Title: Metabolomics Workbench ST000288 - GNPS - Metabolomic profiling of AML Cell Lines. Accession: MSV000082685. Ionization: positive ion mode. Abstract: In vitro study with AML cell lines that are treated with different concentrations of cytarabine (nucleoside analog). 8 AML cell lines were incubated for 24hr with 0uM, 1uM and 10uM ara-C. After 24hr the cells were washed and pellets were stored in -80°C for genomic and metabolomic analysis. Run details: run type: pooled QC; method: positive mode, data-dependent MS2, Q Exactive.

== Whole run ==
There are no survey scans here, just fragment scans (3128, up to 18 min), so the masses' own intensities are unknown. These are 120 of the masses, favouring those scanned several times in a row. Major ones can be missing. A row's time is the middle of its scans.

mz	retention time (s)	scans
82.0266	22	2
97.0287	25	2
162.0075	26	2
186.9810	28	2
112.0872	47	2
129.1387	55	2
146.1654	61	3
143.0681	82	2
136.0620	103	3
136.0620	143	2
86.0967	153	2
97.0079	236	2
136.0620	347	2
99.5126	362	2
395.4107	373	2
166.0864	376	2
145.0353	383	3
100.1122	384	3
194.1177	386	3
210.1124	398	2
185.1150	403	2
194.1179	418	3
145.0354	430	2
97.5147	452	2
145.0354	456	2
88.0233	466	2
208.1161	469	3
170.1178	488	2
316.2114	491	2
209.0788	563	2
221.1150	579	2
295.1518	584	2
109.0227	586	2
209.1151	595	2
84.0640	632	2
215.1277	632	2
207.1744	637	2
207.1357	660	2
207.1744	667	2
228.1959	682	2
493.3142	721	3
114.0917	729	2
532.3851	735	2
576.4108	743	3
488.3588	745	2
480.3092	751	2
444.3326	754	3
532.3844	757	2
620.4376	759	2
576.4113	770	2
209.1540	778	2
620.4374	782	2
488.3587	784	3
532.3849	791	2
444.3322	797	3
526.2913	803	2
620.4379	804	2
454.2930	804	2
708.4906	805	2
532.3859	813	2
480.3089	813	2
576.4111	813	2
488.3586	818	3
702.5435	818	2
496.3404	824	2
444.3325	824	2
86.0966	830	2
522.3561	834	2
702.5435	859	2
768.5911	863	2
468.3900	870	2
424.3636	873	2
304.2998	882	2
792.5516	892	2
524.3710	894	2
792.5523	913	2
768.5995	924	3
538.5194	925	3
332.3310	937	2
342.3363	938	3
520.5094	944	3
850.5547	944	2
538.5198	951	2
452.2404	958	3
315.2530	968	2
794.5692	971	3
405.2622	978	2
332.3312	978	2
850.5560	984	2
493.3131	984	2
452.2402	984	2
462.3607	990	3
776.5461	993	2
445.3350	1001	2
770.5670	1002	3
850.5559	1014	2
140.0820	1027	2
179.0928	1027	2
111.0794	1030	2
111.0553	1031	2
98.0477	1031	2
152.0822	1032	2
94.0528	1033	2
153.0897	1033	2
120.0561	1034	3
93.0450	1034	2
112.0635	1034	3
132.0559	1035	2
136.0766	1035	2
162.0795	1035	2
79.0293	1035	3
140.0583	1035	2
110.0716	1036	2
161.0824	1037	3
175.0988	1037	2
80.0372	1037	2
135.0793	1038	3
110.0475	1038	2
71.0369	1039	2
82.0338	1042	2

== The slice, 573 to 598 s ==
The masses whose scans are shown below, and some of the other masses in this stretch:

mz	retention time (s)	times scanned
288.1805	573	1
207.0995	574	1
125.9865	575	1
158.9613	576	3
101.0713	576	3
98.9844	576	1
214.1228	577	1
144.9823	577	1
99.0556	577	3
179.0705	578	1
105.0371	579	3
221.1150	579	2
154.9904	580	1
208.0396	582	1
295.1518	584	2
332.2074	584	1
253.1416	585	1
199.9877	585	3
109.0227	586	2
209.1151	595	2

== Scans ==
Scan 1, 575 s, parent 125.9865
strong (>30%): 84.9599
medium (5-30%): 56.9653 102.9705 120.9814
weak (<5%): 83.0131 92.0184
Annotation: Reads as calcium adduct ion (CaC3H4NO2+). Confidence 0.65.

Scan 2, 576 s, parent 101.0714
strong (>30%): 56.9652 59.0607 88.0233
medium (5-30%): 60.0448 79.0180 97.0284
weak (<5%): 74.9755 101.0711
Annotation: Ion formula probably C4H9N2O+. This spectrum alone may not be enough to confirm it. Much of the strong signal is not assigned to this ion.

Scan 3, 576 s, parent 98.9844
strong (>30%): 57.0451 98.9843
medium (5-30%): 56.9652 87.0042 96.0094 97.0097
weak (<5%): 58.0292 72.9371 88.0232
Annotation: Ion formula probably C2H4KO2+. This spectrum alone may not be enough to confirm it.

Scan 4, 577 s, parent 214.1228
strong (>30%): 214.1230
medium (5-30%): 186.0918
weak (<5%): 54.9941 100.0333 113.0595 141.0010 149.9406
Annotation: Likely formula C14H15NO ([M+H]+, ion C14H16NO+). Confidence 0.82.
Fragment ions:
  186.0918: C12H12NO+ (C2H4 lost)
  214.1230: C14H16NO+ precursor

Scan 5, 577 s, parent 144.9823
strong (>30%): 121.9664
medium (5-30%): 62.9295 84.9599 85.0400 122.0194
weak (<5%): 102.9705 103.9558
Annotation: Likely inorganic or metal-containing ion. Confidence 0.80.

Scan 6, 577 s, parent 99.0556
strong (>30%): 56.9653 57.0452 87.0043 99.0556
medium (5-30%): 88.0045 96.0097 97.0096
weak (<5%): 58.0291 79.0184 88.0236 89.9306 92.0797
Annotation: Ion formula probably C4H7N2O+. This spectrum alone may not be enough to confirm it.

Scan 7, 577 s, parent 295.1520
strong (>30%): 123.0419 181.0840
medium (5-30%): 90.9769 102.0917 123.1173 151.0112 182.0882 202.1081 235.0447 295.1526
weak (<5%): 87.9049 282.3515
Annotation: Formula: undetermined. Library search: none.

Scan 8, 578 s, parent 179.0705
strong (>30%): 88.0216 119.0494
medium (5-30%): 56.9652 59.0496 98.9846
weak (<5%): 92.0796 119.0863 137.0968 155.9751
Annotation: Likely formula C10H10O3 ([M+H]+, ion C10H11O3+). Confidence 0.71.
Fragment ions:
  59.0496: C3H7O+ (C7H4O2 lost)
  119.0494: C8H7O+ (C2H4O2 lost)

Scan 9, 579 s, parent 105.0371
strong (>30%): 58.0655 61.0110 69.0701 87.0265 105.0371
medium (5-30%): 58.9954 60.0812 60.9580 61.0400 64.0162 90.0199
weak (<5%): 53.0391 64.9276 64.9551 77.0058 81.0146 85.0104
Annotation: Likely formula C4H8OS ([M+H]+, ion C4H9OS+).

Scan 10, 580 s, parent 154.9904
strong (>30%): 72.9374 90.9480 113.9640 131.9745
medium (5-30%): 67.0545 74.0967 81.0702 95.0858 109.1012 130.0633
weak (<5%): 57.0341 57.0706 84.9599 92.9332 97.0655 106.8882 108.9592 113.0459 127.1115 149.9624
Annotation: Likely inorganic or metal-containing ion. Confidence 0.80.

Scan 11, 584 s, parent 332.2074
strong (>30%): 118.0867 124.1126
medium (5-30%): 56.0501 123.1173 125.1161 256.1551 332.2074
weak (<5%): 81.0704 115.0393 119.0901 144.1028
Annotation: Likely formula C16H29NO6 ([M+H]+, ion C16H30NO6+). Confidence 0.84.
Fragment ions:
  56.0501: C3H6N+
  118.0867: C5H12NO2+
  123.1173: C9H15+
  124.1126: C8H14N+
  144.1028: C7H14NO2+ (C9H16O4 lost)
  256.1551: C13H22NO4+ (C3H8O2 lost)
  332.2074: C16H30NO6+ precursor

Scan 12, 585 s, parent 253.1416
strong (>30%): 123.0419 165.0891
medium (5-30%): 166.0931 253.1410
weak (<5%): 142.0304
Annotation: Likely formula C12H22O4 ([M+Na]+, ion C12H22NaO4+). Confidence 0.77.
Structure candidates for C12H22O4 [M+Na]+, most likely first:
  0.39 Diisopropyl adipate, CC(C)OC(=O)CCCCC(=O)OC(C)C
  0.03 Diethyl suberate, CCOC(=O)CCCCCCC(=O)OCC
  0.58 not listed
Fragment ions:
  123.0419: C5H8NaO2+ (C7H14O2 lost)
  165.0891: C8H14NaO2+ (C4H8O2 lost)
  253.1410: C12H22NaO4+ precursor

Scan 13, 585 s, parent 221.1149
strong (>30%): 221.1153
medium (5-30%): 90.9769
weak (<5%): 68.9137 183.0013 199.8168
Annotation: The ion is C11H18NaO3+. This ion alone may not settle the call.

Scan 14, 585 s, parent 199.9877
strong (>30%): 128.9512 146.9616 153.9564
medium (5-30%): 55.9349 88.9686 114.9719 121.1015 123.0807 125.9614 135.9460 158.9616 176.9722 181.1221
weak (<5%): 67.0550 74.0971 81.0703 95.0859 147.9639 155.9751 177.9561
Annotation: Likely inorganic or metal-containing ion. Confidence 0.80.

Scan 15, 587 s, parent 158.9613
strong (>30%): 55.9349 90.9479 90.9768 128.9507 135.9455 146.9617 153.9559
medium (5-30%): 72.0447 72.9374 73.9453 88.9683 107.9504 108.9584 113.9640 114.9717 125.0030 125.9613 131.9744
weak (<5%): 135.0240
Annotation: Likely salt cluster ion. Confidence 0.80.

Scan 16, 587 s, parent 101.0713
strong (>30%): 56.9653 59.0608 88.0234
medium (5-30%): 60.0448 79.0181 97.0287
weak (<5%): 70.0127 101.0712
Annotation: Ion formula probably C4H9N2O+. This spectrum alone may not be enough to confirm it. Much of the strong signal is not assigned to this ion.

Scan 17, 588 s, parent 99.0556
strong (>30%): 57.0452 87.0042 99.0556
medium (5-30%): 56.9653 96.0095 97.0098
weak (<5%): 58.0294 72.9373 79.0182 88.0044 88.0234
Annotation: Ion formula probably C4H7N2O+. This spectrum alone may not be enough to confirm it.

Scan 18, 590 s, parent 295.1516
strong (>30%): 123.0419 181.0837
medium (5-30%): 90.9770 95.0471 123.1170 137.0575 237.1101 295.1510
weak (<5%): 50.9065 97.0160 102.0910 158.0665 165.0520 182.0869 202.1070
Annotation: Ion formula probably C14H24NaO5+. Confidence 0.75.
Fragment ions:
  95.0471: C4H8NaO+
  123.0419: C5H8NaO2+ (C9H16O3 lost)
  123.1170: C9H15+ (C5H9NaO5 lost)
  137.0575: C6H10NaO2+ (C8H14O3 lost)
  165.0520: C7H10NaO3+ (C7H14O2 lost)
  181.0837: C8H14NaO3+ (C6H10O2 lost)
  237.1101: C11H18NaO4+ (C3H6O lost)
  295.1510: C14H24NaO5+ precursor

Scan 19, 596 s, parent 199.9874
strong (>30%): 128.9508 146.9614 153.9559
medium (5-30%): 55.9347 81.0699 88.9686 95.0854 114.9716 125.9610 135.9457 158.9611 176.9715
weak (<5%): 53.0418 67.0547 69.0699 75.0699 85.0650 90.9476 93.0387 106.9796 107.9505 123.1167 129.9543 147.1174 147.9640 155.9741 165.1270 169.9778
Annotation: Likely inorganic or metal-containing ion. Confidence 0.80.

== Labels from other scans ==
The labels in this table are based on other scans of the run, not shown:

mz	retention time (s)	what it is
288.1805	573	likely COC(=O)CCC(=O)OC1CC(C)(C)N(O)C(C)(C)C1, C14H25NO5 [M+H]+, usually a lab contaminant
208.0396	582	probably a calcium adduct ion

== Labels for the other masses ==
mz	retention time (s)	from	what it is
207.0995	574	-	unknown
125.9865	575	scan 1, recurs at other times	probably a calcium adduct ion (perhaps background, or a peak's tail)
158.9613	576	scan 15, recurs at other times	probably a salt cluster ion (perhaps background, or a peak's tail)
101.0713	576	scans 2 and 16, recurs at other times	tentatively C4H9N2O+ (the spectrum may be mixed) (perhaps background, or a peak's tail)
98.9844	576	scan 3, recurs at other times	tentatively C2H4KO2+ (perhaps background, or a peak's tail)
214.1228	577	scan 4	probably C14H15NO [M+H]+
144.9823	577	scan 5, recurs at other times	probably an inorganic or metal-containing ion (perhaps background, or a peak's tail)
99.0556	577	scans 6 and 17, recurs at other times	tentatively C4H7N2O+ (perhaps background, or a peak's tail)
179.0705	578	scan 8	probably C10H10O3 [M+H]+
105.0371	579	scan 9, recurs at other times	probably C4H8OS [M+H]+ (perhaps background, or a peak's tail)
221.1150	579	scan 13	probably C11H18NaO3+
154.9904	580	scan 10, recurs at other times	probably an inorganic or metal-containing ion (perhaps background, or a peak's tail)
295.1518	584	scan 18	tentatively C14H24NaO5+
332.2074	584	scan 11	probably C16H29NO6 [M+H]+
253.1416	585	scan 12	probably C12H22O4 [M+Na]+
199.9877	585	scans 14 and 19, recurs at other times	probably an inorganic or metal-containing ion (perhaps background, or a peak's tail)
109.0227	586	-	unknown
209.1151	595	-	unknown